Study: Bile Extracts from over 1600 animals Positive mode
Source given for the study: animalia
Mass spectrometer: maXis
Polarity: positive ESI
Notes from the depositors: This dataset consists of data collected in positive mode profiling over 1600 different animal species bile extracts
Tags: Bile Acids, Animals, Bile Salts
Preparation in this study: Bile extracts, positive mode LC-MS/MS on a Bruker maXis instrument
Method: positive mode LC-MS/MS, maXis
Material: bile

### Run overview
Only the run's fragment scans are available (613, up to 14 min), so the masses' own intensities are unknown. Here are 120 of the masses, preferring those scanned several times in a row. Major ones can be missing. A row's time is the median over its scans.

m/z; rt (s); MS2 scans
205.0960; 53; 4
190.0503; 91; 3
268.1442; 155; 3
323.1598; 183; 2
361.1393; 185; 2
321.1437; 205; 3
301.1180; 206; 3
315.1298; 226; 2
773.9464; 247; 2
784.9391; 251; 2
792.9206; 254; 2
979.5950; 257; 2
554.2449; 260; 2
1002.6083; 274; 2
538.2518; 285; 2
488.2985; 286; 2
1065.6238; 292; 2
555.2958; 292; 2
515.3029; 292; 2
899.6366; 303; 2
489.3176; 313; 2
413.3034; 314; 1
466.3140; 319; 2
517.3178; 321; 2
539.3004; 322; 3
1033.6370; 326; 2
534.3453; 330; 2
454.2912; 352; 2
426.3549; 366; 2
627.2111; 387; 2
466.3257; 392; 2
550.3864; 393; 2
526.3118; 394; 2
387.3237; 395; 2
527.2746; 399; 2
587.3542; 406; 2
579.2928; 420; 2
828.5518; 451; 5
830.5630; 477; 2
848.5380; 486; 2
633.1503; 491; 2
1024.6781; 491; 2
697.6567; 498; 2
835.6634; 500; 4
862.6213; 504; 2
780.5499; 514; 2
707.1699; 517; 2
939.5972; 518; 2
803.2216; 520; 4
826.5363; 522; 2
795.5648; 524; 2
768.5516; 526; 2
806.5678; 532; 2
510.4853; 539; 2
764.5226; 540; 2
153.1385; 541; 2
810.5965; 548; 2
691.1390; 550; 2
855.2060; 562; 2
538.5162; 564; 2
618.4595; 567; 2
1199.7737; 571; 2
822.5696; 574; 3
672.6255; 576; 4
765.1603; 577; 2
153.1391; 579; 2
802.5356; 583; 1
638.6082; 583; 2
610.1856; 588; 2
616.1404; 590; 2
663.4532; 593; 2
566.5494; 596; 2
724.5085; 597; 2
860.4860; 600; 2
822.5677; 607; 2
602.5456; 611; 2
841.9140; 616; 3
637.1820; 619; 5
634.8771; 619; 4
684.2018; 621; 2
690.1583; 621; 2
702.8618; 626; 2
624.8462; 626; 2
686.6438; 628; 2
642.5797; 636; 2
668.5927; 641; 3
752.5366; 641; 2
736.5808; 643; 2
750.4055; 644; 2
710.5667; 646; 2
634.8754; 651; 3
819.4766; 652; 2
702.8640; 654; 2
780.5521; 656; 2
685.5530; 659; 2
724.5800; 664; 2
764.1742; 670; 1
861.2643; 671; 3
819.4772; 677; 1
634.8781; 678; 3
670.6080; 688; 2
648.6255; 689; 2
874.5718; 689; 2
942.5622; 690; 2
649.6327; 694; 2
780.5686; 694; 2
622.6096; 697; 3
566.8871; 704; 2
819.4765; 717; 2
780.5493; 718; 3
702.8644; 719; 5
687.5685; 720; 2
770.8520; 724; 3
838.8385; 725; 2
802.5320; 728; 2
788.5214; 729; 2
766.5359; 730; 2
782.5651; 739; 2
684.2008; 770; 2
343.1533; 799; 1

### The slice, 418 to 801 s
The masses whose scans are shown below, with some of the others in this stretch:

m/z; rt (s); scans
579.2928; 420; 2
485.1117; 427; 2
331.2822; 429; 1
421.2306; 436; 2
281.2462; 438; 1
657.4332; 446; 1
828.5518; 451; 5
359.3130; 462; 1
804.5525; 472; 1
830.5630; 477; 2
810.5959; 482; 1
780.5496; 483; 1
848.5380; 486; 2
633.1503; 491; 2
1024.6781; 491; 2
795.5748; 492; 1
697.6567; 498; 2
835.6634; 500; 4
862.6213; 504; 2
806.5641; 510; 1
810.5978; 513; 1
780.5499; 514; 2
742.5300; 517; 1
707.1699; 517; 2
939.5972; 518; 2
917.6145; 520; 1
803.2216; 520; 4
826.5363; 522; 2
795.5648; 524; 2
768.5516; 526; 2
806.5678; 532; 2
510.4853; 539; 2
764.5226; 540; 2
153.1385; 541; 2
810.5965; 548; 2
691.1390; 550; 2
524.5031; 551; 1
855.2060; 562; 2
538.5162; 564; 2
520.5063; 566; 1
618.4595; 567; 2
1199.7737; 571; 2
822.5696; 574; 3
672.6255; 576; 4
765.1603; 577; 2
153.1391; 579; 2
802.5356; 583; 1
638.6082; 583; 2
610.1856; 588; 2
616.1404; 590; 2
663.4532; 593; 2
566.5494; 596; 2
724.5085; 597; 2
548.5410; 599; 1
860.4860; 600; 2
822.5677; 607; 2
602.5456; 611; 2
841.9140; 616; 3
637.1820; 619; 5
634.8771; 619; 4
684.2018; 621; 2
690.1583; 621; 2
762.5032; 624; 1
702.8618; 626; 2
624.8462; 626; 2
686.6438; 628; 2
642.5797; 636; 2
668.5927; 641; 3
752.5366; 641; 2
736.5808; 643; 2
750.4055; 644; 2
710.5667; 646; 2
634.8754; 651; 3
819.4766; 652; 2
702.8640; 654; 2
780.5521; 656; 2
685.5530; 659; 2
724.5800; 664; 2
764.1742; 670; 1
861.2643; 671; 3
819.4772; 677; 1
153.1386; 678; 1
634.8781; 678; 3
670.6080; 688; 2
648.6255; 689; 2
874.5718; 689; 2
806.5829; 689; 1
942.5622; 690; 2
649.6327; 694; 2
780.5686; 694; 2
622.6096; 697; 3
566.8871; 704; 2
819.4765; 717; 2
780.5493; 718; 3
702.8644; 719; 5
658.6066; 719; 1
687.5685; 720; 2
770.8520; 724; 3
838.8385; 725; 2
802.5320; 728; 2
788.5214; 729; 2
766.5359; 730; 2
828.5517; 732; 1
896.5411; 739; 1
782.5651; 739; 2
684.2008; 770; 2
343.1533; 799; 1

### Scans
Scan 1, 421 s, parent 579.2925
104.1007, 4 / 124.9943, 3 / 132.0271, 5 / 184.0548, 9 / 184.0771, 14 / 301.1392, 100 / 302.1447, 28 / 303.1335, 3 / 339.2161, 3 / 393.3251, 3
Best ion formula, uncertain: C32H44NaO8+. This scan alone may not settle the call. Estimated probability 0.89.
Annotated peaks: 301.1392 = C16H22NaO4+

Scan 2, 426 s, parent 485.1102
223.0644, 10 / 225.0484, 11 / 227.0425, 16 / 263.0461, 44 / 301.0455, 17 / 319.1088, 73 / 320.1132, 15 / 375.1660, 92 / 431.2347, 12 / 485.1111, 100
Best ion formula, uncertain: C23H21F3N2NaO3S+. This ion alone may not settle the call. Estimated probability 0.87.

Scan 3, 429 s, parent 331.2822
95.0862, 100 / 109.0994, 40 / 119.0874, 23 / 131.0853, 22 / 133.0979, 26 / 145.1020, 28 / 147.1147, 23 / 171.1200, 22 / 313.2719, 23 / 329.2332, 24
Best ion formula, uncertain: C19H39O4+. Much of the strong signal is not assigned to this ion.

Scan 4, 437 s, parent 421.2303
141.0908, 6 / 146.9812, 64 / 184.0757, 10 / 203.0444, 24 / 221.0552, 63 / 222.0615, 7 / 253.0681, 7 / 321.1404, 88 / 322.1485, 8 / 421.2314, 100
Likely formula C18H39O7P ([M+Na]+, ion C18H39NaO7P+). Estimated probability 0.97. Class: Organic phosphoric acids and derivatives.
Annotated peaks: 141.0908 = C8H13O2+; 146.9812 = C2H5NaO4P+; 321.1404 = C12H27NaO6P+; 421.2314 = precursor
Candidates for C18H39O7P [M+Na]+, with the chance of each: Tri(butoxyethyl)phosphate, CCCCOCCOP(=O)(OCCOCCCC)OCCOCCCC 0.17; not listed 0.83

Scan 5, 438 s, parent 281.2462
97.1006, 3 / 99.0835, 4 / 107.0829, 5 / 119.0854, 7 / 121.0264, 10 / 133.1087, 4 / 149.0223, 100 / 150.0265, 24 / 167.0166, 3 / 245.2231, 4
The ion is C18H33O2+. This scan alone may not settle the call. Much of the strong signal is not assigned to this ion.

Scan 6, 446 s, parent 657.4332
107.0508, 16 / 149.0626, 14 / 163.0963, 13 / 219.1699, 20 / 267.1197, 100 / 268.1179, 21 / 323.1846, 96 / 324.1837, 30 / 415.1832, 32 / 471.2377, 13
Tentatively CC(C)(C)c1cc(CCC(=O)OCC(CO)(CO)COC(=O)CCc2cc(C(C)(C)C)c(O)c(C(C)(C)C)c2)cc(C(C)(C)C)c1O (C39H60O8, [M+H]+). Estimated probability 0.56.
Annotated peaks: 163.0963 = C7H15O4+; 267.1197 = C14H19O5+; 323.1846 = C18H27O5+; 471.2377 = C27H35O7+
Candidates for C39H60O8 [M+H]+, with the chance of each: CC(C)(C)c1cc(CCC(=O)OCC(CO)(CO)COC(=O)CCc2cc(C(C)(C)C)c(O)c(C(C)(C)C)c2)cc(C(C)(C)C)c1O 0.56; CC(C)(C)c1cc(CCC(=O)OCC(C)(COC(=O)CCc2cc(C(C)(C)C)c(O)c(C(C)(C)C)c2)C(O)O)cc(C(C)(C)C)c1O 0.07; not listed 0.37

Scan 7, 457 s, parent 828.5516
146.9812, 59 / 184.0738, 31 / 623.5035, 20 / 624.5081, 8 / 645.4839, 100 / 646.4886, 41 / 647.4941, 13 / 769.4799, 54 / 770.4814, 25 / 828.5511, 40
The ion is C46H80NNaO8P+. Estimated probability 0.98. Class: Glycerophospholipids.
Annotated peaks: 146.9812 = C2H5NaO4P+; 769.4799 = C43H71NaO8P+ loss of C3H9N; 828.5511 = precursor

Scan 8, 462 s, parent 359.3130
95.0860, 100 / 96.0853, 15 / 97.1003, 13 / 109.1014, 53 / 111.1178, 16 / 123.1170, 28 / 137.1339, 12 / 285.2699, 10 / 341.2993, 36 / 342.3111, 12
Probably MG 18:0, C21H42O4, as [M+H]+. Estimated probability 0.87.
Annotated peaks: 95.0860 = C7H11+; 97.1003 = C7H13+; 109.1014 = C8H13+; 123.1170 = C9H15+

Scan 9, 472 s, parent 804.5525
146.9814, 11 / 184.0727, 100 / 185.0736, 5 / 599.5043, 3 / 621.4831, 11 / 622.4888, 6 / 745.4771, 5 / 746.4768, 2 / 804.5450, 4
Lipid PC 38:7 (C46H78NO8P, [M+H]+); chains and positions are not fixed. Estimated probability 0.94.
Annotated peaks: 184.0727 = C5H15NO4P+; 622.4888 = C37H69NO4P+; 745.4771 = C43H70O8P+ loss of C3H9N; 804.5450 = precursor

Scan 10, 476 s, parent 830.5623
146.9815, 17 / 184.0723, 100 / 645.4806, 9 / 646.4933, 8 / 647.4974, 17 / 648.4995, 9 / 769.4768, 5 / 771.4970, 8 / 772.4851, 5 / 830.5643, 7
The ion is C46H82NNaO8P+. Estimated probability 0.94. Class: Glycerophospholipids.
Annotated peaks: 146.9815 = C2H5NaO4P+; 771.4970 = C43H73NaO8P+ loss of C3H9N; 772.4851 = C42H72NNaO8P+ loss of C4H10; 830.5643 = precursor

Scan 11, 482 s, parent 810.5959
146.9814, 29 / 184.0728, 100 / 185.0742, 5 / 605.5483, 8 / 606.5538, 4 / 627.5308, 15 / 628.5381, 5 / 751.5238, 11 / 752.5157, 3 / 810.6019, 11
The ion is C44H86NNaO8P+. Estimated probability 0.95. Class: Glycerophospholipids.
Annotated peaks: 146.9814 = C2H5NaO4P+; 751.5238 = C41H77NaO8P+ loss of C3H9N; 810.6019 = precursor

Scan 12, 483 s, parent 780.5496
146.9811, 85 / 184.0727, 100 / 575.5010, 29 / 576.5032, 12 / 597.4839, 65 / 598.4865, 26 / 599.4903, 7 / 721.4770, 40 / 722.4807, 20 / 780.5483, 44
Best ion formula, uncertain: C42H80NNaO8P+. Estimated probability 0.62. Class: Glycerophospholipids.
Annotated peaks: 146.9811 = C2H5NaO4P+; 721.4770 = C39H71NaO8P+ loss of C3H9N; 780.5483 = precursor

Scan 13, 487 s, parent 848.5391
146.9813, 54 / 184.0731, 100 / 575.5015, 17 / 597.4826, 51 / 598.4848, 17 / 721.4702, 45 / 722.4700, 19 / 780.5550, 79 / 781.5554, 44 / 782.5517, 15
Best ion formula, uncertain: C45H80NNaO10P+. This ion alone may not settle the call. Estimated probability 0.86.
Annotated peaks: 146.9813 = C2H5NaO4P+

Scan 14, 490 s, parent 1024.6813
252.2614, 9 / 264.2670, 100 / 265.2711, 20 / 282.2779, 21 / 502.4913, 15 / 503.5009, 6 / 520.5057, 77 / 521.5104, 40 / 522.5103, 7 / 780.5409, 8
[M+H]+ of C52H97NO18; a weak lead is iGb3Cer d18:1/16:0, CCCCCCCCCCCCCC=CC(O)C(COC1OC(CO)C(OC2OC(CO)C(O)C(OC3OC(CO)C(O)C(O)C3O)C2O)C(O)C1O)NC(=O)CCCCCCCCCCCCCCC or something close to it. Much of the strong signal is not assigned to this ion.

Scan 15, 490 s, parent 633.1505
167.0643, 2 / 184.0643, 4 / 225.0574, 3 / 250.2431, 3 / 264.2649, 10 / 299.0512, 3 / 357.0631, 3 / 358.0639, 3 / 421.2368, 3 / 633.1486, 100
Reads as siloxane background ion. This scan alone may not settle the call. Estimated probability 0.90.

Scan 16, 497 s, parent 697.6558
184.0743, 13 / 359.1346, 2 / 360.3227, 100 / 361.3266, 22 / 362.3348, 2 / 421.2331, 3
The ion is C44H86N2NaO2+. This ion alone may not settle the call. Estimated probability 0.95.

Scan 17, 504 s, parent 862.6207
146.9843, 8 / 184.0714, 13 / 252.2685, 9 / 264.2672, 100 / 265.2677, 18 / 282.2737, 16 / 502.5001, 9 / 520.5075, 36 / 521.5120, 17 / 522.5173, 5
Tentative: Hex2Cer 18:1;O2/16:0 (C46H87NO13, [M+H]+). Double-bond positions are not determined.
Annotated peaks: 252.2685 = C17H34N+; 264.2672 = C18H34N+; 502.5001 = C34H64NO+; 520.5075 = C34H66NO2+

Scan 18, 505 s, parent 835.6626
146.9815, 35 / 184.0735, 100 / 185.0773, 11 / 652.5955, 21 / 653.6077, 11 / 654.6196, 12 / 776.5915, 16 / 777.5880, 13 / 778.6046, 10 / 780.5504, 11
The ion is C47H93N2NaO6P+. Estimated probability 0.95. Class: Sphingolipids.
Annotated peaks: 146.9815 = C2H5NaO4P+; 776.5915 = C44H84NNaO6P+ loss of C3H9N; 777.5880 = C43H83N2NaO6P+ loss of C4H10; 778.6046 = C44H86NNaO6P+ loss of C3H7N

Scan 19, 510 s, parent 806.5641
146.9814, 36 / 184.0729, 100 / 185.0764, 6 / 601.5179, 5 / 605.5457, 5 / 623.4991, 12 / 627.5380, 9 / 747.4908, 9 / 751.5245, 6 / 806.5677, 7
Likely formula C46H80NO8P ([M+H]+, ion C46H81NO8P+). Estimated probability 0.93. Class: Glycerophospholipids.
Annotated peaks: 184.0729 = C5H15NO4P+; 601.5179 = C39H69O4+; 605.5457 = C39H73O4+; 747.4908 = C43H72O8P+ loss of C3H9N; 751.5245 = C43H76O8P+ loss of C3H5N; 806.5677 = precursor

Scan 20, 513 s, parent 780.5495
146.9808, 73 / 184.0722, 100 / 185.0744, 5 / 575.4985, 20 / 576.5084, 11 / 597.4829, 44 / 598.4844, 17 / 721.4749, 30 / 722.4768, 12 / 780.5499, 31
Best ion formula, uncertain: C42H80NNaO8P+. Estimated probability 0.62.
Annotated peaks: 146.9808 = C2H5NaO4P+; 721.4749 = C39H71NaO8P+ loss of C3H9N; 780.5499 = precursor

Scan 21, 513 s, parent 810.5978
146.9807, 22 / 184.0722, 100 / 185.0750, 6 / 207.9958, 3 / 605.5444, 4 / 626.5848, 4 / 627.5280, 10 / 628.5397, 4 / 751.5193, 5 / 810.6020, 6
The ion is C44H86NNaO8P+. Estimated probability 0.95. Class: Glycerophospholipids.
Annotated peaks: 146.9807 = C2H5NaO4P+; 751.5193 = C41H77NaO8P+ loss of C3H9N; 810.6020 = precursor

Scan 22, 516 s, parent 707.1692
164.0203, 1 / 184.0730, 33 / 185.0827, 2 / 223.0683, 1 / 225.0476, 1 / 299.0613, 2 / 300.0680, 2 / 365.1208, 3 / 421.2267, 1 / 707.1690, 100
Reads as siloxane background ion. This scan alone may not settle the call. Estimated probability 0.93.

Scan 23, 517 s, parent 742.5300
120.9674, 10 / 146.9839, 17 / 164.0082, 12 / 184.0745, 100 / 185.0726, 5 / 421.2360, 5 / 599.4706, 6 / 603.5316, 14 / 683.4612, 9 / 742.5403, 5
Best ion formula, uncertain: C41H77NO8P+.
Annotated peaks: 120.9674 = C2H2O4P+; 146.9839 = C4H4O4P+; 421.2360 = C20H38O7P+; 603.5316 = C39H71O4+; 683.4612 = C38H68O8P+ loss of C3H9N; 742.5403 = precursor

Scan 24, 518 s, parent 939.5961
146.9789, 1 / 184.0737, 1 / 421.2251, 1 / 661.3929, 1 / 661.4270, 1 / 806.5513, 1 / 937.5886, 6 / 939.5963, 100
Best ion formula, uncertain: C51H88O13P+. This scan alone may not settle the call.

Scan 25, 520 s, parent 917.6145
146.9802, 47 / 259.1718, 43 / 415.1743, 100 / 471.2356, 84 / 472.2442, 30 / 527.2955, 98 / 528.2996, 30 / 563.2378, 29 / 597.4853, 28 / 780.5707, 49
Tentatively CC(C)(C)c1cc(CCC(=O)OCC(CO)(COC(=O)CCc2cc(C(C)(C)C)c(O)c(C(C)(C)C)c2)COC(=O)CCc2cc(C(C)(C)C)c(O)c(C(C)(C)C)c2)cc(C(C)(C)C)c1O (C56H84O10, [M+H]+). This scan alone may not settle the call. Estimated probability 0.68.
Annotated peaks: 415.1743 = C23H27O7+; 471.2356 = C27H35O7+; 527.2955 = C31H43O7+; 597.4853 = C39H65O4+
Candidates for C56H84O10 [M+H]+, with the chance of each: CC(C)(C)c1cc(CCC(=O)OCC(CO)(COC(=O)CCc2cc(C(C)(C)C)c(O)c(C(C)(C)C)c2)COC(=O)CCc2cc(C(C)(C)C)c(O)c(C(C)(C)C)c2)cc(C(C)(C)C)c1O 0.68; not listed 0.32

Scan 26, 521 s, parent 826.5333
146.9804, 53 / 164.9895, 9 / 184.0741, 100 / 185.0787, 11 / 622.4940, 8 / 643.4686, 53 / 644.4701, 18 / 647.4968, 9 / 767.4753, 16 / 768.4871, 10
Probably PC 40:9;O, C48H78NO9P, as [M+H-H2O]+. Estimated probability 0.76.
Annotated peaks: 768.4871 = C45H71NO7P+ loss of C3H6O

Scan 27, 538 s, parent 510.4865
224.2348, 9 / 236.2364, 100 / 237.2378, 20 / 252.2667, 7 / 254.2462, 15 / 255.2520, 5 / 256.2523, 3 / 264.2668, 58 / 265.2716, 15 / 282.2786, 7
Fragments are those of a ceramide. Mass fits Cer 32:1;O2, C32H63NO3, as [M+H]+.
Annotated peaks: 224.2348 = C15H30N+; 236.2364 = C16H30N+; 252.2667 = C17H34N+; 254.2462 = C16H32NO+; 264.2668 = C18H34N+; 282.2786 = C18H36NO+

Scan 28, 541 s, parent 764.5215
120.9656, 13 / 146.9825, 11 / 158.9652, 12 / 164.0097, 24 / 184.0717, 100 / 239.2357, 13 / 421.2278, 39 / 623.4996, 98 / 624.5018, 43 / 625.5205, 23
The ion is C43H75NO8P+. Estimated probability 0.92. Class: Glycerophospholipids.
Annotated peaks: 146.9825 = C4H4O4P+; 164.0097 = C4H7NO4P+; 184.0717 = C5H15NO4P+; 239.2357 = C16H31O+; 623.4996 = C41H67O4+; 625.5205 = C41H69O4+

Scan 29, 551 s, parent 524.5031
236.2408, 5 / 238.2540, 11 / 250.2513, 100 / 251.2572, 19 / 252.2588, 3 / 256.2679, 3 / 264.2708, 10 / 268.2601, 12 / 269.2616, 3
Likely formula C33H65NO3 ([M+H]+, ion C33H66NO3+). Estimated probability 1.00.
Annotated peaks: 238.2540 = C16H32N+; 250.2513 = C17H32N+; 268.2601 = C17H34NO+

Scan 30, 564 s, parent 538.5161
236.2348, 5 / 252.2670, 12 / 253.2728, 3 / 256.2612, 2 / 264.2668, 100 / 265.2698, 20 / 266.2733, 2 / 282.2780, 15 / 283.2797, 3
ceramide; Cer 18:1;O2/16:0; C34H67NO3; [M+H]+.
Annotated peaks: 236.2348 = C16H30N+; 252.2670 = C17H34N+; 264.2668 = C18H34N+; 282.2780 = C18H36NO+

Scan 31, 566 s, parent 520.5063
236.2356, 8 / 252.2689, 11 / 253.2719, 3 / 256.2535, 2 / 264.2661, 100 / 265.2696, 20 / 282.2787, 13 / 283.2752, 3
[M+H-H2O]+ of Cer 18:1;O2/16:0, C34H67NO3 (rule-based lipid annotation). Double-bond positions are not determined.
Annotated peaks: 236.2356 = C16H30N+; 252.2689 = C17H34N+; 264.2661 = C18H34N+; 282.2787 = C18H36NO+

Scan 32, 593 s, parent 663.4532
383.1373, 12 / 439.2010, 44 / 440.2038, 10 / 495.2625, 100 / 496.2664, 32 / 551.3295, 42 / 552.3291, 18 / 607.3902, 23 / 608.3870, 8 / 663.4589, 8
Tris(2,4-di-tert-butylphenyl)phosphate, C42H63O4P, [M+H]+, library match (level 2). SMILES CC(C)(C)c1ccc(OP(=O)(Oc2ccc(C(C)(C)C)cc2C(C)(C)C)Oc2ccc(C(C)(C)C)cc2C(C)(C)C)c(C(C)(C)C)c1 Stereochemistry is not determined. Compound class: Organic phosphoric acids and derivatives.
Annotated peaks: 383.1373 = C22H24O4P+; 439.2010 = C26H32O4P+; 495.2625 = C30H40O4P+; 551.3295 = C34H48O4P+; 607.3902 = C38H56O4P+ loss of C4H8

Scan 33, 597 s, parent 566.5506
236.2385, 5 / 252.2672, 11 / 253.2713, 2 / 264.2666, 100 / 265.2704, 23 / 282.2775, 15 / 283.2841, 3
Cer 18:1;O2/18:0, C36H71NO3, [M+H]+; ceramide by its class-specific fragments.
Annotated peaks: 252.2672 = C17H34N+; 264.2666 = C18H34N+; 282.2775 = C18H36NO+

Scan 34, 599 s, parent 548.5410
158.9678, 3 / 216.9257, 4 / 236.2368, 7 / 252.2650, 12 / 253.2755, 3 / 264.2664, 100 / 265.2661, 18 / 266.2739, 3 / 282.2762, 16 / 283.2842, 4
Comes out with scan 33, and together they fit one molecule, C36H71NO3, as [M+H]+ there and [M+H-H2O]+ here. ceramide; Cer 18:1;O2/18:0; C36H71NO3; [M+H-H2O]+. Double-bond positions are not determined.
Annotated peaks: 236.2368 = C16H30N+; 264.2664 = C18H34N+; 282.2762 = C18H36NO+

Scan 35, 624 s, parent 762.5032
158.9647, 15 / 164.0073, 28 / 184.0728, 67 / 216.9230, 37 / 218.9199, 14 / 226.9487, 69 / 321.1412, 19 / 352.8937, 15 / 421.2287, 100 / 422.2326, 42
Likely formula C41H74NO8P ([M+Na]+, ion C41H74NNaO8P+). This scan alone may not settle the call. Estimated probability 0.87.
Annotated peaks: 164.0073 = C2H8NNaO4P+; 421.2287 = C18H39NaO7P+

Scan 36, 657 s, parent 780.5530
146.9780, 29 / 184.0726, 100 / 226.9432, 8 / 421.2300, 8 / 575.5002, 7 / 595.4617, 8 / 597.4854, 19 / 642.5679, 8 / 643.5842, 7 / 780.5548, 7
Best ion formula, uncertain: C42H80NNaO8P+. Estimated probability 0.62. Class: Glycerophospholipids.

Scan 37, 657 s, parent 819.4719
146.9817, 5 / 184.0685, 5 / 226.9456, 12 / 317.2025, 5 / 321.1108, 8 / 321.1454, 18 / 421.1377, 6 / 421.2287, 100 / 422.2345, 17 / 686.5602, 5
The ion is C36H78NaO14P2+. Estimated probability 0.97. Class: Organic phosphoric acids and derivatives.

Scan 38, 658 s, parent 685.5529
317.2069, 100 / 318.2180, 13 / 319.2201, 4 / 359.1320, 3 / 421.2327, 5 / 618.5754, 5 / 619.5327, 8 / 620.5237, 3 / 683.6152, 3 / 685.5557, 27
Likely formula C45H74O3 ([M+Na]+, ion C45H74NaO3+). Estimated probability 0.76. Class: Steroids and steroid derivatives. This scan alone may not settle the call.

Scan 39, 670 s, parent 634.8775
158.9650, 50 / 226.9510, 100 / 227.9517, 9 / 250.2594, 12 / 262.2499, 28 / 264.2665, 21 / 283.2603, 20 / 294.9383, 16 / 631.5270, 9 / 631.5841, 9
Reads as salt cluster ion. This scan alone may not settle the call. Estimated probability 0.78.

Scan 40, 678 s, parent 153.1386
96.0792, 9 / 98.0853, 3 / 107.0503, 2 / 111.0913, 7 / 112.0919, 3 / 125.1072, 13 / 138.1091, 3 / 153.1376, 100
The ion is C9H17N2+. Estimated probability 1.00. Class: Azepanes.
Annotated peaks: 96.0792 = C6H10N+ loss of C3H7N; 111.0913 = C6H11N2+ loss of C3H6; 125.1072 = C7H13N2+ loss of C2H4; 153.1376 = precursor

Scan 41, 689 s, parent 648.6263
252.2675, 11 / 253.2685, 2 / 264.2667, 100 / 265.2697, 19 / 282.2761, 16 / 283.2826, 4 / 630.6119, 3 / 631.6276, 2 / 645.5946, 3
[M+H]+ of Cer 18:1;O2/24:1, C42H81NO3 (rule-based lipid annotation). Double-bond positions are not determined.
Annotated peaks: 252.2675 = C17H34N+; 264.2667 = C18H34N+; 282.2761 = C18H36NO+

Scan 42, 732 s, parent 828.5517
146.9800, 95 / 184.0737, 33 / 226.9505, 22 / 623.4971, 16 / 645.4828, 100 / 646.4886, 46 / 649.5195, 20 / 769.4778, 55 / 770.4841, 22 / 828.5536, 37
The ion is C46H80NNaO8P+. Estimated probability 0.98. Class: Glycerophospholipids.
Annotated peaks: 146.9800 = C2H5NaO4P+; 769.4778 = C43H71NaO8P+ loss of C3H9N; 828.5536 = precursor

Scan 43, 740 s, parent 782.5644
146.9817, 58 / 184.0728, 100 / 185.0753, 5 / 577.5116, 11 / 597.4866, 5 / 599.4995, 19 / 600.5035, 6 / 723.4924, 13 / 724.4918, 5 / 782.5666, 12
The ion is C42H82NNaO8P+. Estimated probability 0.97. Class: Glycerophospholipids.
Annotated peaks: 146.9817 = C2H5NaO4P+; 723.4924 = C39H73NaO8P+ loss of C3H9N; 724.4918 = C38H72NNaO8P+ loss of C4H10; 782.5666 = precursor

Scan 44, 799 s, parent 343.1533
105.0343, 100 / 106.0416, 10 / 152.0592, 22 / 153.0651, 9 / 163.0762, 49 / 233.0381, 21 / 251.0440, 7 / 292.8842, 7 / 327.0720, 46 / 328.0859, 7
[M+H]+ of C20H22O5; probably Di(propylene glycol) dibenzoate, CC(COCC(C)OC(=O)c1ccccc1)OC(=O)c1ccccc1 or a near isomer.

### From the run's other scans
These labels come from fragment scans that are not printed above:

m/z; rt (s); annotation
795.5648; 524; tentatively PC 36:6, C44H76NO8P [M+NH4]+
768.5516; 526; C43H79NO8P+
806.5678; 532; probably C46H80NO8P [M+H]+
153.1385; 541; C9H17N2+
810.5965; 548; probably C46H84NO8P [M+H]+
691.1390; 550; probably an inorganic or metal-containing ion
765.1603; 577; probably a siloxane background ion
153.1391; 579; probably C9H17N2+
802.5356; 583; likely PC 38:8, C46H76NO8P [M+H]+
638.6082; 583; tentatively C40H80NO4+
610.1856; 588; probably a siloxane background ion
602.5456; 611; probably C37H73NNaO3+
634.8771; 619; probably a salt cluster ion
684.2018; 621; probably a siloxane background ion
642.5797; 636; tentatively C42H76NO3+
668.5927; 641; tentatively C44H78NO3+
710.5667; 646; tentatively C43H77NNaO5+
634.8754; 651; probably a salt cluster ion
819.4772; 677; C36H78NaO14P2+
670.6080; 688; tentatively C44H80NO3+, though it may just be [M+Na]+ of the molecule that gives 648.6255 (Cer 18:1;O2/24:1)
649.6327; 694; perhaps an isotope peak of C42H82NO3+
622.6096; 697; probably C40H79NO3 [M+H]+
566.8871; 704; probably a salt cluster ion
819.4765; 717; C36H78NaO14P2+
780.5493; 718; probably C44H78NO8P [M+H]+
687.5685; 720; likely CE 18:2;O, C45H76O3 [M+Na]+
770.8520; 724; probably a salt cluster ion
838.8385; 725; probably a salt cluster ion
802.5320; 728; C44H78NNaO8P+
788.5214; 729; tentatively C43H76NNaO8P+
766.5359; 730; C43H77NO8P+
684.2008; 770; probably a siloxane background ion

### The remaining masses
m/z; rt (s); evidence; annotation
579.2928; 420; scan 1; tentatively C32H44NaO8+
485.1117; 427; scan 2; tentatively C23H21F3N2NaO3S+
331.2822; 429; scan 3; tentatively C19H39O4+ (the spectrum may be mixed)
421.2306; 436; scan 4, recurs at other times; probably C18H39O7P [M+Na]+ (perhaps background, or a peak's tail)
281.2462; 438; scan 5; probably C18H33O2+ (the spectrum may be mixed)
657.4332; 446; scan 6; tentatively CC(C)(C)c1cc(CCC(=O)OCC(CO)(CO)COC(=O)CCc2cc(C(C)(C)C)c(O)c(C(C)(C)C)c2)cc(C(C)(C)C)c1O, C39H60O8 [M+H]+, usually a lab contaminant
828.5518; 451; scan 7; C46H80NNaO8P+
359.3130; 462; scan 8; likely MG 18:0, C21H42O4 [M+H]+
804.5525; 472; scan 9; PC 38:7, C46H78NO8P [M+H]+
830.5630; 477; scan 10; C46H82NNaO8P+
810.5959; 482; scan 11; C44H86NNaO8P+
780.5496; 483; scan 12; tentatively C42H80NNaO8P+
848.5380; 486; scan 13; tentatively C45H80NNaO10P+
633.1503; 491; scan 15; probably a siloxane background ion
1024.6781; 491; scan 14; tentatively iGb3Cer d18:1/16:0 or an isomer, C52H97NO18 [M+H]+ (the spectrum may be mixed)
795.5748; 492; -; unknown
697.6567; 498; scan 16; probably C44H86N2NaO2+
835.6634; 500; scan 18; C47H93N2NaO6P+
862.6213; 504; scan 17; tentatively Hex2Cer 18:1;O2/16:0 or an isomer, C46H87NO13 [M+H]+
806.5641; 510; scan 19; probably C46H80NO8P [M+H]+
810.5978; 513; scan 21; C44H86NNaO8P+
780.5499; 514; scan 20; tentatively C42H80NNaO8P+
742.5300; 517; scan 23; tentatively C41H77NO8P+
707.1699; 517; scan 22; probably a siloxane background ion
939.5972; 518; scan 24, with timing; tentatively C51H88O13P+, though it may just be [M+Na]+ of the molecule that gives 917.6145 (C56H84O10), usually a lab contaminant
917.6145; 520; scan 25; tentatively CC(C)(C)c1cc(CCC(=O)OCC(CO)(COC(=O)CCc2cc(C(C)(C)C)c(O)c(C(C)(C)C)c2)COC(=O)CCc2cc(C(C)(C)C)c(O)c(C(C)(C)C)c2)cc(C(C)(C)C)c1O, C56H84O10 [M+H]+, usually a lab contaminant
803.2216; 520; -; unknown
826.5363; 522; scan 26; likely PC 40:9;O, C48H78NO9P [M+H-H2O]+
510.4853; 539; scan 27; Cer 32:1;O2, C32H63NO3 [M+H]+
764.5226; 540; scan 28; C43H75NO8P+
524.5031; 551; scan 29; probably C33H65NO3 [M+H]+
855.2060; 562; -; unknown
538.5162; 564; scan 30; Cer 18:1;O2/16:0, C34H67NO3 [M+H]+
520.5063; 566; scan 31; Cer 18:1;O2/16:0, C34H67NO3 [M+H-H2O]+
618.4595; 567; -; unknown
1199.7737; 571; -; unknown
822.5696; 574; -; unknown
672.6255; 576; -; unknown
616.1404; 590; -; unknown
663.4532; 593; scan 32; putatively Tris(2,4-di-tert-butylphenyl)phosphate, C42H63O4P [M+H]+, usually a lab contaminant
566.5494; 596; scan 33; Cer 18:1;O2/18:0, C36H71NO3 [M+H]+
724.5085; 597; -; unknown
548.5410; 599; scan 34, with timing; probably [M+H-H2O]+ of the molecule that gives 566.5494 (Cer 18:1;O2/18:0)
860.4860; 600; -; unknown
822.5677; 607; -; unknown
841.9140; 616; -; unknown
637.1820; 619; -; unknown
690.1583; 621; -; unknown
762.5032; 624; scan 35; probably C41H74NO8P [M+Na]+
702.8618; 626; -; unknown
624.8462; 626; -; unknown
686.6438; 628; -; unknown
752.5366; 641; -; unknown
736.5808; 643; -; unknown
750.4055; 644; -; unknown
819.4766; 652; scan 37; C36H78NaO14P2+
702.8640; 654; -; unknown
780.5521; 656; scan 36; tentatively C42H80NNaO8P+
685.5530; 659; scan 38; probably C45H74O3 [M+Na]+
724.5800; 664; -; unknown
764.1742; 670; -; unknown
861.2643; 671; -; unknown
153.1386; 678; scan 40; C9H17N2+
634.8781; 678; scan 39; probably a salt cluster ion
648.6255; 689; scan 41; Cer 18:1;O2/24:1, C42H81NO3 [M+H]+
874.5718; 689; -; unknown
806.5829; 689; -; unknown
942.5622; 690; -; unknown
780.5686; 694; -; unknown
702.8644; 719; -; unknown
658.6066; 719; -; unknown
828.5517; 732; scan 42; C46H80NNaO8P+
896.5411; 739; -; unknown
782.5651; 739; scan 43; C42H82NNaO8P+
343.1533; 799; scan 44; likely Di(propylene glycol) dibenzoate or an isomer, C20H22O5 [M+H]+, usually a lab contaminant

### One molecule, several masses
- At 596 s, 2 masses probably come from one molecule, Cer 18:1;O2/18:0 (C36H71NO3): 566.5494 [M+H]+ and 548.5410 [M+H-H2O]+.